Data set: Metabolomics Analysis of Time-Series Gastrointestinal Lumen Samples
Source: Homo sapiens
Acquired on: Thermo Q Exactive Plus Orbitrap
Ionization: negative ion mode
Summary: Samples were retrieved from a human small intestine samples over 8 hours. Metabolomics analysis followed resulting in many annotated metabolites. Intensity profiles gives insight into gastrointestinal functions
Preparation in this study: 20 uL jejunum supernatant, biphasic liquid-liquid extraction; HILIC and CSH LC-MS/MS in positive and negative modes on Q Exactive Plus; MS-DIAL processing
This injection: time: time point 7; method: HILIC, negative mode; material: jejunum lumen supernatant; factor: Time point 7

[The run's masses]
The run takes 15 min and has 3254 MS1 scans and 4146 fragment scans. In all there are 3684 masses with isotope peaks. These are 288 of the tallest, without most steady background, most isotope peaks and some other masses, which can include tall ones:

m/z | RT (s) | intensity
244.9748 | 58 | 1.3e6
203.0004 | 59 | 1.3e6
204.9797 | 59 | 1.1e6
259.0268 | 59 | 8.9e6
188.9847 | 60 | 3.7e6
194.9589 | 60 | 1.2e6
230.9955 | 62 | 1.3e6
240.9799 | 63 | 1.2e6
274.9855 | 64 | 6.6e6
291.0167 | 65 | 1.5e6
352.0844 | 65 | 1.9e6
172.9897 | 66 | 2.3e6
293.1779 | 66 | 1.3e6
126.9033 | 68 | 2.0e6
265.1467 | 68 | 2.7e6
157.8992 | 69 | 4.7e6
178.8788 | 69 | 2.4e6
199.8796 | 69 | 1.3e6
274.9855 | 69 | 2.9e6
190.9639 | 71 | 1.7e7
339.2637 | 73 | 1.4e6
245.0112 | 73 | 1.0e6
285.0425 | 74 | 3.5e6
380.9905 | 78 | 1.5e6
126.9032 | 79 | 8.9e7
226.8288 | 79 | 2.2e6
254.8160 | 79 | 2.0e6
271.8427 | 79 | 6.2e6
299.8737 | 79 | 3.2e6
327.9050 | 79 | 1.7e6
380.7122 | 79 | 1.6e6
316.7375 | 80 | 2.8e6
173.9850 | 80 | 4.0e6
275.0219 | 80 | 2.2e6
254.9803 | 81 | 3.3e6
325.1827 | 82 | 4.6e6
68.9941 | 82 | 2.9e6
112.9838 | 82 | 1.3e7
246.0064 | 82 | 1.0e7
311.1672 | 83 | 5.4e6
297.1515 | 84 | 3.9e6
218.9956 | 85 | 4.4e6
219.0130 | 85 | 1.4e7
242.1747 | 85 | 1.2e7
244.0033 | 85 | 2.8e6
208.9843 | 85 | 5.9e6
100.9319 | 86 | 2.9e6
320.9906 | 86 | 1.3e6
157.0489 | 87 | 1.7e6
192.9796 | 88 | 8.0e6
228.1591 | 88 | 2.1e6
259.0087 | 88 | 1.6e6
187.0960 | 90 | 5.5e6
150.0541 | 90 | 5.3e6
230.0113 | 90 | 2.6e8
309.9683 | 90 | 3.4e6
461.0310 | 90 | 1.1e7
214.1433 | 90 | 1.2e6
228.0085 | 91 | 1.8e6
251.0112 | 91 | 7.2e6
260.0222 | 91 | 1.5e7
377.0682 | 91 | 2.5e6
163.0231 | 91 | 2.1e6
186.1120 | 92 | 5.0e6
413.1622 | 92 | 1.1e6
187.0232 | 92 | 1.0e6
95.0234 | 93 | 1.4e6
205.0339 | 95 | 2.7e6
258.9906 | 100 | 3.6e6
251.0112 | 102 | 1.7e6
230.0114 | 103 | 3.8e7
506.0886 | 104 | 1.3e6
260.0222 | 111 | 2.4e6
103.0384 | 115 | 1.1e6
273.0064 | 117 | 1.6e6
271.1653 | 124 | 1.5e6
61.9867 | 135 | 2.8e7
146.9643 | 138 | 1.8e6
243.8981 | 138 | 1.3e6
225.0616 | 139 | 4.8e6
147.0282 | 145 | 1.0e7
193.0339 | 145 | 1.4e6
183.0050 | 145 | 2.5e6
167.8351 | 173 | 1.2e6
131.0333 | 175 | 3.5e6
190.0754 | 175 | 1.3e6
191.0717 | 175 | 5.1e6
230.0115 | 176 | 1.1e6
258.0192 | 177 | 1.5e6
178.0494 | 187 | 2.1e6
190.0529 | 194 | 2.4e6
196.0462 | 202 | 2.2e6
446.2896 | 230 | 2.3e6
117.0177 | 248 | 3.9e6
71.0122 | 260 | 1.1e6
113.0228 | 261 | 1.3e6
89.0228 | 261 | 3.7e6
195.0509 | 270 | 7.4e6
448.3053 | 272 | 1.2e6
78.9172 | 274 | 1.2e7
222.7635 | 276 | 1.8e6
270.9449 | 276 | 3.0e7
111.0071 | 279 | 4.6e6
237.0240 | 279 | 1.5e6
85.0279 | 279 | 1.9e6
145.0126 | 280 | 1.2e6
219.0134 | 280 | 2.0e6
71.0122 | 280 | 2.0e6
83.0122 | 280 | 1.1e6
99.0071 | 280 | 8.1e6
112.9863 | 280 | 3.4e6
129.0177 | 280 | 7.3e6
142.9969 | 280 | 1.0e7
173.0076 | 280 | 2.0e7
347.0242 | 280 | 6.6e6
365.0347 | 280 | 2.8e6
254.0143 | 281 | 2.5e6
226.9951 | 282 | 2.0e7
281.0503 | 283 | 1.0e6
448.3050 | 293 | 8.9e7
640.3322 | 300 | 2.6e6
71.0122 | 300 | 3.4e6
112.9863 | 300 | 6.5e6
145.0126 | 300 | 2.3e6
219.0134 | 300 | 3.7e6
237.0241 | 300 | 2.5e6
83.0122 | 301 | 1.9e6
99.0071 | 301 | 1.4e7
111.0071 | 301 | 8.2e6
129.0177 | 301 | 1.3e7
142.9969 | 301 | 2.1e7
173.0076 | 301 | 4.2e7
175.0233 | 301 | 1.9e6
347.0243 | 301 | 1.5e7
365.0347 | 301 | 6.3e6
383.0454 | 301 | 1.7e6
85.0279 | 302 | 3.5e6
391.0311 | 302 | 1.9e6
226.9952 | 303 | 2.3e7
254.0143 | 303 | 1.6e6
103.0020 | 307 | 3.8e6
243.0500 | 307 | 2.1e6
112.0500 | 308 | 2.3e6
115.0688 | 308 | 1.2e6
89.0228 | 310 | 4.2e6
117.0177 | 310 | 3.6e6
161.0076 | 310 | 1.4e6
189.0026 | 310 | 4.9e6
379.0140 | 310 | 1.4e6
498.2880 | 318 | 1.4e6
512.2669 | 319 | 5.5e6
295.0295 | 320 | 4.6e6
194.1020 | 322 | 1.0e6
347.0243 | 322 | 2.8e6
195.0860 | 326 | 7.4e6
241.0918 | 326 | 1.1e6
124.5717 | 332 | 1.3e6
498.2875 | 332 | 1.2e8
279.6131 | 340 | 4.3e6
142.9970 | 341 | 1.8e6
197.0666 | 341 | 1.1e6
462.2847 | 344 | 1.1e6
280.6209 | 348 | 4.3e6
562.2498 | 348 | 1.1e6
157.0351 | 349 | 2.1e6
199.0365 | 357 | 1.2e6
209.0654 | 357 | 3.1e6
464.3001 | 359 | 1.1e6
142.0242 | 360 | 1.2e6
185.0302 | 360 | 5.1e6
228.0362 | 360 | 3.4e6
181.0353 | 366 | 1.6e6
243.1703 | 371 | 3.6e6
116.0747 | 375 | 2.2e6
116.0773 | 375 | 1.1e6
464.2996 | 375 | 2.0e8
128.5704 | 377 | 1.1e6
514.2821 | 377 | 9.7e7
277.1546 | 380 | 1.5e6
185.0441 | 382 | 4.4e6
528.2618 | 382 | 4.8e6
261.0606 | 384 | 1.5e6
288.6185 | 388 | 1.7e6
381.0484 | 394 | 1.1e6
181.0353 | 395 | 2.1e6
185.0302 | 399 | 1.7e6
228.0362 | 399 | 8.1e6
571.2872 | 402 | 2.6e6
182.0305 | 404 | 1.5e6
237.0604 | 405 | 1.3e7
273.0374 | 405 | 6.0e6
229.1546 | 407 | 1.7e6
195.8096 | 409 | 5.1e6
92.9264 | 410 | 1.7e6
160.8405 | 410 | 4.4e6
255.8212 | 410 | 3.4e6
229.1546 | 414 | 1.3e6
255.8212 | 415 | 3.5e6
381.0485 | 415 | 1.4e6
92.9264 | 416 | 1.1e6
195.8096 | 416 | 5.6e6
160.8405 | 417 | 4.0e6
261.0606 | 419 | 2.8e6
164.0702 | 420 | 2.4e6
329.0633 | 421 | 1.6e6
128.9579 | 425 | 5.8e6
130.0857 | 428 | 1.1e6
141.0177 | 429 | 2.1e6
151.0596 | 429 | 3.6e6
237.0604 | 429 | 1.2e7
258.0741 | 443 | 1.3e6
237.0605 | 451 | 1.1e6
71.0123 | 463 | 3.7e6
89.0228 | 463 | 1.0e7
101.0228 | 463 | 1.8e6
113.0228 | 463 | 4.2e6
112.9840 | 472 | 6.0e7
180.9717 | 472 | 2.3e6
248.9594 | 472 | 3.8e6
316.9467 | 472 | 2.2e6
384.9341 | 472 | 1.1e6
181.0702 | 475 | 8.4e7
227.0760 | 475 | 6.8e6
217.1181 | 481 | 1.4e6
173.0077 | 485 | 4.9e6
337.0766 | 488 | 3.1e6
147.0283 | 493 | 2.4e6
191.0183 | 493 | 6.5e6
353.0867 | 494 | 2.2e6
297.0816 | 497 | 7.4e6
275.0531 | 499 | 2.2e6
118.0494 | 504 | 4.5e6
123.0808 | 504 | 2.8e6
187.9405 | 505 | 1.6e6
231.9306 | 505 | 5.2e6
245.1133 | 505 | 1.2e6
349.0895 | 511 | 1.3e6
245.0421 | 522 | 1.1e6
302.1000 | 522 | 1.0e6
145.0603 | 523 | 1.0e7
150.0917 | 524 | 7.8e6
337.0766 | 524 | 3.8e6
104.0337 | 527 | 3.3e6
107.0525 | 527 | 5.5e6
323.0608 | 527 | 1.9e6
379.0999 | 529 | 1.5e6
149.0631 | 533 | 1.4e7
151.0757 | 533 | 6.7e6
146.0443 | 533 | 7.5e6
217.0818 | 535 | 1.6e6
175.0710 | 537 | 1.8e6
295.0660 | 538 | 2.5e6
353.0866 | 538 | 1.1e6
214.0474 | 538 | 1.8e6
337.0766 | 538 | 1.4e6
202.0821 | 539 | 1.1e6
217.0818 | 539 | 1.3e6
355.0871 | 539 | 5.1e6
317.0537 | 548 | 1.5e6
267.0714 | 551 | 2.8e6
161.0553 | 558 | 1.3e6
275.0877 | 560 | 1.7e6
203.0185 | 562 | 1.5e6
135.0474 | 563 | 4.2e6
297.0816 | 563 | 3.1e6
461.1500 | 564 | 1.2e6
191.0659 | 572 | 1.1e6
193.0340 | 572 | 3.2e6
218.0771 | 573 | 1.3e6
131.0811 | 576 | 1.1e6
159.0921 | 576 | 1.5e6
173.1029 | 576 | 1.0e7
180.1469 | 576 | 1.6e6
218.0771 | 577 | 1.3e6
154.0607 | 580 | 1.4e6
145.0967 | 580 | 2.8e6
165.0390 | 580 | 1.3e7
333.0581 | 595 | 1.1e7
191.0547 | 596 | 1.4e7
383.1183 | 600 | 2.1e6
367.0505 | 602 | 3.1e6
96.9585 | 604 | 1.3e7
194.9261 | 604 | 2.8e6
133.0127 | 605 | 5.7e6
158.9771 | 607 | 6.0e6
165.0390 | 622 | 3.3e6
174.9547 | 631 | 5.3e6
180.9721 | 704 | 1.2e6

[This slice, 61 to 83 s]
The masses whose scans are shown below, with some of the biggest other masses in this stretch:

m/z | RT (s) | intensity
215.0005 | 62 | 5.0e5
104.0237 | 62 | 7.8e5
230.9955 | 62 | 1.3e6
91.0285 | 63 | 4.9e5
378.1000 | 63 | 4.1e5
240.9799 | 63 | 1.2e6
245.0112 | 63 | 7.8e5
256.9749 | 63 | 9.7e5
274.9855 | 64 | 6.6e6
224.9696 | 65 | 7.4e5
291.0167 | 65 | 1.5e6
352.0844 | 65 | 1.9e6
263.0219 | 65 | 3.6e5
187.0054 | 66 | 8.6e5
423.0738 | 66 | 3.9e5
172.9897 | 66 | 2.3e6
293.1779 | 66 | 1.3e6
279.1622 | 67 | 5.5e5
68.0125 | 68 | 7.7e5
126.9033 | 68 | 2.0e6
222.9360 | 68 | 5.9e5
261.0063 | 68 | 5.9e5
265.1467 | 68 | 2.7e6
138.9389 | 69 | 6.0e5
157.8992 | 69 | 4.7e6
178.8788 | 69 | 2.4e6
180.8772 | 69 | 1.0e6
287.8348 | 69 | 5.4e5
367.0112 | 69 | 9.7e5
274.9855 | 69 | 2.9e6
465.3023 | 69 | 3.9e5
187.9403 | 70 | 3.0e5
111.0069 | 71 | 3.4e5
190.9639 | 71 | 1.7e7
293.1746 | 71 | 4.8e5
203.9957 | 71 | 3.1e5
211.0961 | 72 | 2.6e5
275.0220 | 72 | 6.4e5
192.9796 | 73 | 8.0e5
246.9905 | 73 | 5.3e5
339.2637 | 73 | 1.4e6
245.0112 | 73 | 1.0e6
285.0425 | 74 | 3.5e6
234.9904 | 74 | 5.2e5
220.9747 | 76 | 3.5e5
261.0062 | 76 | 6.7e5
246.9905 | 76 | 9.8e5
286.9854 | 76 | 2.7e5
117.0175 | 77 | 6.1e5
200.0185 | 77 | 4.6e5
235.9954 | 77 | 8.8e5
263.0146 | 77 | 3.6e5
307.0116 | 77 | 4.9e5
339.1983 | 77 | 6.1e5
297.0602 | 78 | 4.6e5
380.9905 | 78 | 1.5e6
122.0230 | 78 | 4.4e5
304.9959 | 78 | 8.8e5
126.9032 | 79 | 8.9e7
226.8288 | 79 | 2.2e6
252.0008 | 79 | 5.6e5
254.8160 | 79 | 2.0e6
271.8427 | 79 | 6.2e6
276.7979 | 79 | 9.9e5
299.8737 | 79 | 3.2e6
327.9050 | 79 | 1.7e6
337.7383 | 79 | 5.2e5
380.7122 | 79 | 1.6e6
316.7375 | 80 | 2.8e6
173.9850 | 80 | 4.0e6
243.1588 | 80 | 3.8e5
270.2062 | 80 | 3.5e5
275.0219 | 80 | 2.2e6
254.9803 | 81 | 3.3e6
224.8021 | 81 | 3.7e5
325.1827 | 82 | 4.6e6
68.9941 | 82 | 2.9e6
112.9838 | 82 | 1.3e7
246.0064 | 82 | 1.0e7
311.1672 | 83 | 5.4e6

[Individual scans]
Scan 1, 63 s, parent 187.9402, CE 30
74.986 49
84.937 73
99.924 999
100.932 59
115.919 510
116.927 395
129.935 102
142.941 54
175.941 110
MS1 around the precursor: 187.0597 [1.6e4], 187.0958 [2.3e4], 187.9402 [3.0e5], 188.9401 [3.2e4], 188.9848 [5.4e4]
Reads as inorganic or metal-containing ion. Estimated probability 0.80.

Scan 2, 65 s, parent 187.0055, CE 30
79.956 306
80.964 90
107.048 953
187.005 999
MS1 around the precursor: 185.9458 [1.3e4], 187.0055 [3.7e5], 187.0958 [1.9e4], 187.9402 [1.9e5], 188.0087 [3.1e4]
[M-H]- of C7H8O4S, probably p-Cresol sulfate, Cc1ccc(OS(=O)(=O)O)cc1. Estimated probability 0.74. Class: Organic sulfuric acids and derivatives.
Candidates for C7H8O4S [M-H]-, with the chance of each:
p-Cresol sulfate, Cc1ccc(OS(=O)(=O)O)cc1, p=0.74
o-cresol sulfate, Cc1ccccc1OS(=O)(=O)O, p=0.05
not listed, p=0.21
Annotated peaks:
m/z 80.964 HO3S-
m/z 107.048 C7H7O- (piece *Oc1ccc(C)cc1)
m/z 187.005 C7H7O4S- (precursor)

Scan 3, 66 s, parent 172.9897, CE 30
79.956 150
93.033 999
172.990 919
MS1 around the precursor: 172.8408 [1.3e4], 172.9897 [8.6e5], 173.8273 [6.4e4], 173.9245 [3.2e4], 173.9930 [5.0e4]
[M-H]- of C6H6O4S: Phenylsulfate, O=S(=O)(O)Oc1ccccc1. Estimated probability 0.91. Class: Organic sulfuric acids and derivatives.
Candidates for C6H6O4S [M-H]-, with the chance of each:
Phenylsulfate, O=S(=O)(O)Oc1ccccc1, p=0.91
not listed, p=0.09
Annotated peaks:
m/z 93.033 C6H5O- (piece *Oc1ccccc1)
m/z 172.990 C6H5O4S- (precursor)

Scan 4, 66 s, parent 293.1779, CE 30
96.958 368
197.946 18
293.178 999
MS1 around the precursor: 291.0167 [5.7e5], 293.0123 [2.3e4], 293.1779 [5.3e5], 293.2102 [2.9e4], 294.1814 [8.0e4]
Tentatively Myristyl sulfate, CCCCCCCCCCCCCCOS(=O)(=O)O or a related isomer (C14H30O4S, [M-H]-). Estimated probability 0.54. Class: Organic sulfuric acids and derivatives. This scan alone may not settle the call.
Annotated peaks:
m/z 96.958 HO4S-
m/z 293.178 C14H29O4S- (precursor)

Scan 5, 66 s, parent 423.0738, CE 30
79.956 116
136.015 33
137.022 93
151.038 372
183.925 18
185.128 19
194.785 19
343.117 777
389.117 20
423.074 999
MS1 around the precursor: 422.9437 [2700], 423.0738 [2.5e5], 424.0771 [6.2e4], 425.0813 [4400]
C19H19O9S-; most likely C19H20O9S as [M-H]-. No structure assigned. Estimated probability 1.00. Class: Furanoid lignans.
Annotated peaks:
m/z 137.022 C7H5O3-
m/z 151.038 C8H7O3-
m/z 343.117 C19H19O6- loss of SO3
m/z 423.074 C19H19O9S- (precursor)

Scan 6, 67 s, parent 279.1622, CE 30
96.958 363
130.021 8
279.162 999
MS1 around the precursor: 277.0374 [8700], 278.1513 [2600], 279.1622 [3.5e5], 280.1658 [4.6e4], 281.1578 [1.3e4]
Best ion formula, uncertain: C13H27O4S-. Estimated probability 0.70. Class: Organic sulfuric acids and derivatives.
Candidates for C13H28O4S [M-H]-, with the chance of each:
tridecyl hydrogen sulfate, CCCCCCCCCCCCCOS(=O)(=O)O, p=0.27
10-methyldodecyl hydrogen sulfate, CCC(C)CCCCCCCCCOS(=O)(=O)O, p=0.05
7-methyldodecyl hydrogen sulfate, CCCCCC(C)CCCCCCOS(=O)(=O)O, p=0.04
11-methyldodecyl hydrogen sulfate, CC(C)CCCCCCCCCCOS(=O)(=O)O, p=0.03
2-methyldodecyl hydrogen sulfate, CCCCCCCCCCC(C)COS(=O)(=O)O, p=0.03
not listed, p=0.58
Annotated peaks:
m/z 96.958 HO4S-
m/z 279.162 C13H27O4S- (precursor)

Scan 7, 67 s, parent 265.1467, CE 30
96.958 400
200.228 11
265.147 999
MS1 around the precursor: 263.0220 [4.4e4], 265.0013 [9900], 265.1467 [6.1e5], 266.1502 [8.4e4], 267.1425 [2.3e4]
Tentatively Dodecyl sulfate, CCCCCCCCCCCCOS(=O)(=O)O or a related isomer (C12H26O4S, [M-H]-). Estimated probability 0.69. Class: Organic sulfuric acids and derivatives. This scan alone may not settle the call.
Annotated peaks:
m/z 96.958 HO4S-
m/z 265.147 C12H25O4S- (precursor)

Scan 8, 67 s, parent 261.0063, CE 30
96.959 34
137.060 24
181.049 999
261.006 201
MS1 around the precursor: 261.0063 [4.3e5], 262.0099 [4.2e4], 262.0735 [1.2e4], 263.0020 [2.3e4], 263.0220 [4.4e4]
C9H9O7S-; most likely C9H10O7S as [M-H]-. No structure assigned. Estimated probability 0.92.
Candidates for C9H10O7S [M-H]-, with the chance of each:
3-(4-oxo-5-sulfooxycyclohex-2-en-1-yl)prop-2-enoic acid, O=C(O)C=CC1C=CC(=O)C(OS(=O)(=O)O)C1, p=0.11
sulfo 2-(2,4-dihydroxyphenyl)propanoate, CC(C(=O)OS(=O)(=O)O)c1ccc(O)cc1O, p=0.03
not listed, p=0.86
Annotated peaks:
m/z 181.049 C9H9O4- loss of SO3
m/z 261.006 C9H9O7S- (precursor)

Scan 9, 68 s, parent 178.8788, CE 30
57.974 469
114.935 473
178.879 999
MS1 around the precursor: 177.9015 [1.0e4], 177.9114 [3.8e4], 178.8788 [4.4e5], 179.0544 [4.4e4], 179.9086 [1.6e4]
Reads as inorganic or metal-containing ion. This scan alone may not settle the call. Estimated probability 0.78.

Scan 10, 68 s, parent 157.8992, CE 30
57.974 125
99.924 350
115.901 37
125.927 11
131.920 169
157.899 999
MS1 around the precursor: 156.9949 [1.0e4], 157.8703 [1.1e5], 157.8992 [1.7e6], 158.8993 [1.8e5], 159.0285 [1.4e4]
Reads as inorganic or metal-containing ion. Estimated probability 0.80.

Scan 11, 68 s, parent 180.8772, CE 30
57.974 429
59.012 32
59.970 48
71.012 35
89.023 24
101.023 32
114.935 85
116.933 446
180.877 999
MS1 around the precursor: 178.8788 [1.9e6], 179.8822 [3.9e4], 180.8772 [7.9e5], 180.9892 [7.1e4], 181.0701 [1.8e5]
Reads as inorganic or metal-containing ion. Estimated probability 0.80.

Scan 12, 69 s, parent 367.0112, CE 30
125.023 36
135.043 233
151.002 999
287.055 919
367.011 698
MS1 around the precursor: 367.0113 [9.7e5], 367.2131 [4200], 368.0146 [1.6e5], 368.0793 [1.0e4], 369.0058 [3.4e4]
C15H11O9S-; most likely C15H12O9S as [M-H]-. No structure assigned. Estimated probability 0.99. Class: Flavonoids.
Candidates for C15H12O9S [M-H]-, with the chance of each:
O=C1CC(c2ccc(O)c(OS(=O)(=O)O)c2)Oc2cc(O)cc(O)c21 (in silico), p=0.06
O=C1CC(c2ccc(OS(=O)(=O)O)c(O)c2)Oc2cc(O)cc(O)c21 (in silico), p=0.05
not listed, p=0.89
Annotated peaks:
m/z 135.043 C8H7O2-
m/z 287.055 C15H11O6- loss of SO3
m/z 367.011 C15H11O9S- (precursor)

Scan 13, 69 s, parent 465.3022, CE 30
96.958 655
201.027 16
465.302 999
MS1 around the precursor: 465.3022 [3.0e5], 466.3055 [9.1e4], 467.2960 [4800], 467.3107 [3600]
Tentatively cholesterol sulfate, CC(C)CCCC(C)C1CCC2C3CC=C4CC(OS(=O)(=O)O)CCC4(C)C3CCC12C (C27H46O4S, [M-H]-). Estimated probability 0.56. Class: Steroids and steroid derivatives.
Candidates for C27H46O4S [M-H]-, with the chance of each:
cholesterol sulfate, CC(C)CCCC(C)C1CCC2C3CC=C4CC(OS(=O)(=O)O)CCC4(C)C3CCC12C, p=0.56
CC(CCC(C)(C)C)C1CCC2C3CC=C4CC(OS(=O)(=O)O)CCC4(C)C3CCC12C, p=0.05
not listed, p=0.39
Annotated peaks:
m/z 96.958 HO4S-
m/z 465.302 C27H45O4S- (precursor)

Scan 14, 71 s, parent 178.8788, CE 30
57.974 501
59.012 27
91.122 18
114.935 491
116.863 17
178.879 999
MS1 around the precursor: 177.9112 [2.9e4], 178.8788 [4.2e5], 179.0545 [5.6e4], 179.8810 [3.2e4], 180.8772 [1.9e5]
Reads as inorganic or metal-containing ion. Estimated probability 0.80.

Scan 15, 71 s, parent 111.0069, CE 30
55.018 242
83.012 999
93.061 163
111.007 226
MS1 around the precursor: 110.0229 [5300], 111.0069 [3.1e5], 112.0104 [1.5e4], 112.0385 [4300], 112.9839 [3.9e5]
Best ion formula, uncertain: C5H3O3-. Possibly formed in the source. Estimated probability 0.90.
Annotated peaks:
m/z 55.018 C3H3O- loss of C2O2
m/z 83.012 C4H3O2- loss of CO
m/z 111.007 C5H3O3- (precursor)

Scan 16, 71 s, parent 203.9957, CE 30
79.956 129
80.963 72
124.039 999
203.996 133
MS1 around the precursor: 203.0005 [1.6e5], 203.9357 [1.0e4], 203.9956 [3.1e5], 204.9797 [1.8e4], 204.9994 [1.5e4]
C6H6NO5S-; most likely C6H7NO5S as [M-H]-. No structure assigned. Estimated probability 1.00. Class: Organic sulfuric acids and derivatives.
Candidates for C6H7NO5S [M-H]-, with the chance of each:
(3-amino-5-hydroxyphenyl) hydrogen sulfate, Nc1cc(O)cc(OS(=O)(=O)O)c1, p=0.10
not listed, p=0.90
Annotated peaks:
m/z 80.963 HO3S-
m/z 124.039 C6H6NO2- loss of SO3
m/z 203.996 C6H6NO5S- (precursor)

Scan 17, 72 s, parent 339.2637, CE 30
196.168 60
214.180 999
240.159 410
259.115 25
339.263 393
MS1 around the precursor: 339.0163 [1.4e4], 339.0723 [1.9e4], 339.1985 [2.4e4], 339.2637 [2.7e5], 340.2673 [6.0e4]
[M-H]- of C19H36N2O3; probably CUDA (internal standard), O=C(O)CCCCCCCCCCCNC(=O)NC1CCCCC1 or a near isomer. Estimated probability 0.75.
Annotated peaks:
m/z 196.168 C12H22NO-
m/z 214.180 C12H24NO2-
m/z 240.159 C13H22NO3- loss of C6H13N
m/z 339.263 C19H35N2O3- (precursor)

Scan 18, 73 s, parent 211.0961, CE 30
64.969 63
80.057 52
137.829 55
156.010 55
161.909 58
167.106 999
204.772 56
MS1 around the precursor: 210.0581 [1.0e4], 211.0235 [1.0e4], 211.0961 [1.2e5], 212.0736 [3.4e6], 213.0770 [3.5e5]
C11H15O4-; most likely C11H16O4 as [M-H]-. No structure assigned. This scan alone may not settle the call. Estimated probability 0.76.
Annotated peaks:
m/z 167.106 C10H15O2- loss of CO2

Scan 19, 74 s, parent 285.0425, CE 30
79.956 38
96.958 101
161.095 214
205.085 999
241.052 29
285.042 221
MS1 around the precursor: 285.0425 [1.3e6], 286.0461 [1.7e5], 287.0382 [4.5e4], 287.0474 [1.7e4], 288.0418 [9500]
C12H13O6S-; most likely C12H14O6S as [M-H]-. No structure assigned. Estimated probability 0.99. Class: Organic sulfuric acids and derivatives.
Candidates for C12H14O6S [M-H]-, with the chance of each:
CC(C)=CCc1cc(C(=O)O)ccc1OS(=O)(=O)O (in silico), p=0.20
(1-butyl-3-oxo-2-benzofuran-1-yl) hydrogen sulfate, CCCCC1(OS(=O)(=O)O)OC(=O)c2ccccc21, p=0.06
not listed, p=0.74
Annotated peaks:
m/z 96.958 HO4S-
m/z 161.095 C11H13O-
m/z 205.085 C12H13O3- loss of SO3
m/z 285.042 C12H13O6S- (precursor)

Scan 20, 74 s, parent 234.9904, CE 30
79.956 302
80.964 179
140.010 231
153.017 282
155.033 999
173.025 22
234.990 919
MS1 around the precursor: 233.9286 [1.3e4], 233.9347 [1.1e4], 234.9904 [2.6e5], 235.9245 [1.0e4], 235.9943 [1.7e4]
C7H7O7S-; most likely C7H8O7S as [M-H]-. No structure assigned. Estimated probability 0.99. Class: Organic sulfuric acids and derivatives.
Candidates for C7H8O7S [M-H]-, with the chance of each:
COc1cc(O)c(OS(=O)(=O)O)c(O)c1 (in silico), p=0.07
COc1cc(O)c(O)c(OS(=O)(=O)O)c1 (in silico), p=0.04
not listed, p=0.89
Annotated peaks:
m/z 80.964 HO3S-
m/z 153.017 C7H5O4- loss of H2O3S
m/z 155.033 C7H7O4- loss of SO3
m/z 234.990 C7H7O7S- (precursor)

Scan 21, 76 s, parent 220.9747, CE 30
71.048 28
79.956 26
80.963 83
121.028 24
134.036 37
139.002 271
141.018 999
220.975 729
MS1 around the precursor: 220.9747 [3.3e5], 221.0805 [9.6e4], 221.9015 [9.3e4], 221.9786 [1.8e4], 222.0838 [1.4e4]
C6H5O7S-; most likely C6H6O7S as [M-H]-. No structure assigned. Estimated probability 0.97. Class: Organic sulfuric acids and derivatives.
Candidates for C6H6O7S [M-H]-, with the chance of each:
O=S(=O)(O)Oc1cc(O)c(O)c(O)c1 (in silico), p=0.06
O=S(=O)(O)Oc1ccc(O)c(O)c1O (in silico), p=0.06
not listed, p=0.88
Annotated peaks:
m/z 80.963 HO3S-
m/z 141.018 C6H5O4- loss of SO3
m/z 220.975 C6H5O7S- (precursor)

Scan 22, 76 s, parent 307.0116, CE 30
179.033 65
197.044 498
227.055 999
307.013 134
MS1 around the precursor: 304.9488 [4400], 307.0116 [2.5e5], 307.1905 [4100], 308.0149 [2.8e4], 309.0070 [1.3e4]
Ion formula C10H11O9S-; adduct and structure open. Another ion of the same compound would help confirm this. Estimated probability 0.92.
Annotated peaks:
m/z 179.033 C9H7O4-
m/z 197.044 C9H9O5-
m/z 227.055 C10H11O6- loss of SO3
m/z 307.013 C10H11O9S- (precursor)

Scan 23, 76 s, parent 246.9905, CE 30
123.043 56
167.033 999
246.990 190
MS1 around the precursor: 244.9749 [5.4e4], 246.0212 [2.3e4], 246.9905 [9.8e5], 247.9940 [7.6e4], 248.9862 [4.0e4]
C8H7O7S-; most likely C8H8O7S as [M-H]-. No structure assigned. Estimated probability 0.99.
Candidates for C8H8O7S [M-H]-, with the chance of each:
2-[4-hydroxy-3-(sulfooxy)phenyl]acetic acid, O=C(O)Cc1ccc(O)c(OS(=O)(=O)O)c1, p=0.12
vanillic acid sulfateacid lactone, COc1cc(C(=O)O)ccc1OS(=O)(=O)O, p=0.07
4-methoxy-3-(sulfooxy)benzoic acid, COc1ccc(C(=O)O)cc1OS(=O)(=O)O, p=0.05
not listed, p=0.76
Annotated peaks:
m/z 123.043 C7H7O2-
m/z 167.033 C8H7O4- loss of SO3
m/z 246.990 C8H7O7S- (precursor)

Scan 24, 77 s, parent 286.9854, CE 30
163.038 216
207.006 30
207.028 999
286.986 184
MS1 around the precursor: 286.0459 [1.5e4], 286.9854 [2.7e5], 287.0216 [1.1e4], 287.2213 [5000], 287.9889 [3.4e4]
C10H7O8S-; most likely C10H8O8S as [M-H]-. No structure assigned. Estimated probability 0.89.
Annotated peaks:
m/z 163.038 C9H7O3-
m/z 207.028 C10H7O5- loss of SO3
m/z 286.986 C10H7O8S- (precursor)

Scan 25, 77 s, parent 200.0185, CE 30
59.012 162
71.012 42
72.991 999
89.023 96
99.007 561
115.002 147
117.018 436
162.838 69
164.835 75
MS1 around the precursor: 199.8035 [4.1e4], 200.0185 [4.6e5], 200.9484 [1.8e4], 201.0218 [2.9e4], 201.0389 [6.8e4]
C7H6NO6- fits the precursor's mass; [M-H]- of C7H7NO6. Structure not assigned.
Annotated peaks:
m/z 59.012 C2H3O2-
m/z 71.012 C3H3O2-
m/z 72.991 C2HO3-
m/z 99.007 C4H3O3-
m/z 115.002 C4H3O4- loss of C3H3NO2
m/z 117.018 C4H5O4- loss of C3HNO2

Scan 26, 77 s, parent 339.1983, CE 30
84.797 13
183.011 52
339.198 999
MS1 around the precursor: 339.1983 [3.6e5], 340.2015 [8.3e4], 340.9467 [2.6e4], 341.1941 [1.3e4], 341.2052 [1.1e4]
C19H31O3S-; most likely C19H32O3S as [M-H]-. No structure assigned. This scan alone may not settle the call. Estimated probability 0.83.
Candidates for C19H32O3S [M-H]-, with the chance of each:
4-tridecylbenzenesulfonic acid, CCCCCCCCCCCCCc1ccc(S(=O)(=O)O)cc1, p=0.34
4-tridecan-3-ylbenzenesulfonic acid, CCCCCCCCCCC(CC)c1ccc(S(=O)(=O)O)cc1, p=0.03
not listed, p=0.63
Annotated peaks:
m/z 183.011 C8H7O3S-
m/z 339.198 C19H31O3S- (precursor)

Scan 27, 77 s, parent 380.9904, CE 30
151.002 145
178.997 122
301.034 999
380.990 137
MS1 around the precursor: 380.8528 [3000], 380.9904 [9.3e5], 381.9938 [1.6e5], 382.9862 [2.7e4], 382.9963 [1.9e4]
Tentatively quercetin 3'-sulfate, O=c1c(O)c(-c2ccc(O)c(OS(=O)(=O)O)c2)oc2cc(O)cc(O)c12 or a related isomer (C15H10O10S, [M-H]-). Estimated probability 0.52. Class: Flavonoids.
Annotated peaks:
m/z 301.034 C15H9O7- loss of SO3
m/z 380.990 C15H9O10S- (precursor)

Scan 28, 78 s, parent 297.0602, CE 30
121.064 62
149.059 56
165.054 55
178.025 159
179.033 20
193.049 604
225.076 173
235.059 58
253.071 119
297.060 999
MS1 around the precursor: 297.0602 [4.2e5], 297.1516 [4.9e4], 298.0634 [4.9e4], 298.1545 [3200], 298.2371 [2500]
Ion formula C13H13O8-; adduct and structure open. Estimated probability 0.98.
Annotated peaks:
m/z 121.064 C8H9O-
m/z 149.059 C9H9O2-
m/z 165.054 C9H9O3-
m/z 193.049 C10H9O4-
m/z 225.076 C11H13O5- loss of C2O3
m/z 235.059 C12H11O5- loss of CH2O3
m/z 253.071 C12H13O6- loss of CO2
m/z 297.060 C13H13O8- (precursor)

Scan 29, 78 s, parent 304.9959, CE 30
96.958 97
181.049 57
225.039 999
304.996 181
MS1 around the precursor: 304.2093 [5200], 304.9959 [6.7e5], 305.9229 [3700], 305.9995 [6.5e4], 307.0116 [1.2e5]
C10H9O9S-; most likely C10H10O9S as [M-H]-. No structure assigned. Estimated probability 0.86.
Annotated peaks:
m/z 96.958 HO4S-
m/z 181.049 C9H9O4-
m/z 225.039 C10H9O6- loss of SO3
m/z 304.996 C10H9O9S- (precursor)

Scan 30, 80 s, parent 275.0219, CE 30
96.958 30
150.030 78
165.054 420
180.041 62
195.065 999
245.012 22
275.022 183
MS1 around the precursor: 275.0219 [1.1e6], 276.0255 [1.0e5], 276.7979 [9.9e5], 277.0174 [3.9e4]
C10H11O7S-; most likely C10H12O7S as [M-H]-. No structure assigned. Estimated probability 1.00.
Candidates for C10H12O7S [M-H]-, with the chance of each:
COc1cc(C(=O)CCO)ccc1OS(=O)(=O)O (in silico), p=0.17
not listed, p=0.83
Annotated peaks:
m/z 165.054 C9H9O3-
m/z 195.065 C10H11O4- loss of SO3
m/z 275.022 C10H11O7S- (precursor)

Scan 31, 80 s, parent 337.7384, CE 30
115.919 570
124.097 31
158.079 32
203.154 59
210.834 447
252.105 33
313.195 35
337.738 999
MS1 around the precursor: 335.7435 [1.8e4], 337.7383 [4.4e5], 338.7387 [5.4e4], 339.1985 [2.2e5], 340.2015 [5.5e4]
Reads as inorganic or metal-containing ion. This scan alone may not settle the call. Estimated probability 0.78.

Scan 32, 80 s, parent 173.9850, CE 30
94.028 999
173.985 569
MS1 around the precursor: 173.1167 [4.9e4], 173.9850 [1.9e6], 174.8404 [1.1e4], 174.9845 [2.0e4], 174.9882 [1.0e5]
C5H4NO4S-; most likely C5H5NO4S as [M-H]-. No structure assigned. This scan alone may not settle the call. Estimated probability 0.74.
Annotated peaks:
m/z 94.028 C5H4NO- loss of SO3
m/z 173.985 C5H4NO4S- (precursor)

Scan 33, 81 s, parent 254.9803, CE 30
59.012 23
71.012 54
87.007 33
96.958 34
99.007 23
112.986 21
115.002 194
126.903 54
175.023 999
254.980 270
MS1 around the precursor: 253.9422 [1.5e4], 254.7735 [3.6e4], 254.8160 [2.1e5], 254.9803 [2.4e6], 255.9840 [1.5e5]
C6H7O9S-; most likely C6H8O9S as [M-H]-. No structure assigned. Estimated probability 0.99.
Candidates for C6H8O9S [M-H]-, with the chance of each:
ascorbic acid 2-sulfate, O=C1OC(C(O)CO)C(O)=C1OS(=O)(=O)O, p=0.24
Ascorbic acid 3-sulfate, O=C1OC(C(O)CO)C(OS(=O)(=O)O)=C1O, p=0.08
not listed, p=0.68
Annotated peaks:
m/z 71.012 C3H3O2-
m/z 115.002 C4H3O4-
m/z 175.023 C6H7O6- loss of SO3
m/z 254.980 C6H7O9S- (precursor)

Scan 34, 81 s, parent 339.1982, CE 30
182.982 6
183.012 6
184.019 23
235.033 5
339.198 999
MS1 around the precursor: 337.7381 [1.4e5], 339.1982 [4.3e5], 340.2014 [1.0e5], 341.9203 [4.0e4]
Best ion formula, uncertain: C19H31O3S-. This scan alone may not settle the call. Estimated probability 0.70.

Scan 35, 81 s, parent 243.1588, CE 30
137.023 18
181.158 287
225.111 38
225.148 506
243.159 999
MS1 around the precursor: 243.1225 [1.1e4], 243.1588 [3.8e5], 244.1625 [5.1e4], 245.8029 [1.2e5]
[M-H]- of C13H24O4; probably Brassylic acid, O=C(O)CCCCCCCCCCCC(=O)O or a near isomer. Estimated probability 0.86. Class: Fatty Acyls.
Annotated peaks:
m/z 181.158 C12H21O- loss of CH2O3
m/z 225.148 C13H21O3- loss of H2O
m/z 243.159 C13H23O4- (precursor)

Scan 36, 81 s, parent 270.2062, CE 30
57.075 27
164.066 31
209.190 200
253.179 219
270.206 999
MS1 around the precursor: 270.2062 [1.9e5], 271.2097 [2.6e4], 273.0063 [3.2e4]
Best ion formula, uncertain: C15H28NO3-. Estimated probability 0.68.
Annotated peaks:
m/z 209.190 C14H25O- loss of CH3NO2
m/z 253.179 C15H25O3- loss of NH3
m/z 270.206 C15H28NO3- (precursor)

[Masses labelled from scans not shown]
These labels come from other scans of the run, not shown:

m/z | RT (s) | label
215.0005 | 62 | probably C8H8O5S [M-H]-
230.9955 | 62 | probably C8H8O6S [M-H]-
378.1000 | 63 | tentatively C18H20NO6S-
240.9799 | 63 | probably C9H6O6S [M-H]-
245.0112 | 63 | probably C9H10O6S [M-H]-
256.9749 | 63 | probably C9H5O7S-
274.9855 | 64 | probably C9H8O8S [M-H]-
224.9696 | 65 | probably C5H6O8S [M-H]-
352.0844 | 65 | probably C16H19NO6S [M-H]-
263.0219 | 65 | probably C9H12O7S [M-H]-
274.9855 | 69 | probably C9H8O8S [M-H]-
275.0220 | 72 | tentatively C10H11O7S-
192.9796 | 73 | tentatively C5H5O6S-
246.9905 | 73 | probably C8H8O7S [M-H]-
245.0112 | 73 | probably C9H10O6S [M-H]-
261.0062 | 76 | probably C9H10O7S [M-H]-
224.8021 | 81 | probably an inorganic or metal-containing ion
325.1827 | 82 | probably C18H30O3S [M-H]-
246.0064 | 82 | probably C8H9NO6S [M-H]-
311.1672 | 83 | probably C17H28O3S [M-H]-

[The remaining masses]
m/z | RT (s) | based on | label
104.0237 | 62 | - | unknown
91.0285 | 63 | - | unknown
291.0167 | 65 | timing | probably [M+HCOO]- of the molecule that gives 245.0112 (C9H10O6S)
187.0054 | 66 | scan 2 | likely p-Cresol sulfate, C7H8O4S [M-H]-
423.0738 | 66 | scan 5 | probably C19H20O9S [M-H]-
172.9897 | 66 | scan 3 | Phenylsulfate, C6H6O4S [M-H]-
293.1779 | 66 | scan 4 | tentatively Myristyl sulfate or an isomer, C14H30O4S [M-H]-, usually a lab contaminant
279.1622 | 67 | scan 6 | tentatively C13H27O4S-
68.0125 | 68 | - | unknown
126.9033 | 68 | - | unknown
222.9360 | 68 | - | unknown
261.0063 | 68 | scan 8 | probably C9H10O7S [M-H]-
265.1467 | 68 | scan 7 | tentatively Dodecyl sulfate or an isomer, C12H26O4S [M-H]-, usually a lab contaminant
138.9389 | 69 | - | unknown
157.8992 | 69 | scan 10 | probably an inorganic or metal-containing ion
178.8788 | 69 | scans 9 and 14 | probably an inorganic or metal-containing ion
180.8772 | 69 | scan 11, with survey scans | probably an isotope peak of 178.8788
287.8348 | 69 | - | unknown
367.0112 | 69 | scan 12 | probably C15H12O9S [M-H]-
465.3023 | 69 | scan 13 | tentatively cholesterol sulfate, C27H46O4S [M-H]-
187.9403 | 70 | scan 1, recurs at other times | probably an inorganic or metal-containing ion (perhaps background, or a peak's tail)
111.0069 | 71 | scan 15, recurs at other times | tentatively C5H3O3- (perhaps background, or a peak's tail)
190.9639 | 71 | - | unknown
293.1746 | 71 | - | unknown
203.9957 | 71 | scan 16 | probably C6H7NO5S [M-H]-
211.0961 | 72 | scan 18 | probably C11H16O4 [M-H]-
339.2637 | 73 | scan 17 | likely CUDA (internal standard) or an isomer, C19H36N2O3 [M-H]-, often an added standard
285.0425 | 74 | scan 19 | probably C12H14O6S [M-H]-
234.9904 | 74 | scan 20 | probably C7H8O7S [M-H]-
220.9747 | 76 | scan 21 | probably C6H6O7S [M-H]-
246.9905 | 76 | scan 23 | probably C8H8O7S [M-H]-
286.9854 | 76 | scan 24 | probably C10H8O8S [M-H]-
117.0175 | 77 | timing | probably an in-source fragment of the molecule that gives 200.0185 (C7H7NO6)
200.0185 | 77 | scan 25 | probably C7H7NO6 [M-H]-
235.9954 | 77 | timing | probably [M+Cl]- of the molecule that gives 200.0185 (C7H7NO6)
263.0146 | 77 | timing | probably [M+NO3]- of the molecule that gives 200.0185 (C7H7NO6)
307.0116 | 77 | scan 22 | probably C10H11O9S-
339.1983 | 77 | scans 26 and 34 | probably C19H32O3S [M-H]-
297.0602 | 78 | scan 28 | C13H13O8-
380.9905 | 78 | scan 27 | tentatively quercetin 3'-sulfate or an isomer, C15H10O10S [M-H]-
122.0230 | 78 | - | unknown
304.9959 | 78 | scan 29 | probably C10H10O9S [M-H]-
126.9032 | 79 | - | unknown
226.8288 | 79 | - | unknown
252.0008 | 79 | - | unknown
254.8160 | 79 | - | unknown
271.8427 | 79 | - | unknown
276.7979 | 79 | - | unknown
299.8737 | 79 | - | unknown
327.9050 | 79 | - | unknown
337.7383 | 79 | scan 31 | probably an inorganic or metal-containing ion
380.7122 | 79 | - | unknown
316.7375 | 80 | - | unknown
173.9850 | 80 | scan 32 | probably C5H5NO4S [M-H]-
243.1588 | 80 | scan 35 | likely Brassylic acid or an isomer, C13H24O4 [M-H]-, usually a lab contaminant
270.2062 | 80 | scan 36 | tentatively C15H28NO3-
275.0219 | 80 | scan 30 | probably C10H12O7S [M-H]-
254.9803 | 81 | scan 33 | probably C6H8O9S [M-H]-
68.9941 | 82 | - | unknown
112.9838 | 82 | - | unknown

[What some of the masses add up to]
- At 63 s, 2 masses probably come from one molecule, C9H10O6S: 245.0112 [M-H]- and 291.0167 [M+HCOO]-.
- At 77 s, 4 masses probably come from one molecule, C7H7NO6: 200.0185 [M-H]-, 235.9954 [M+Cl]-, 263.0146 [M+NO3]- and 117.0175 fragment.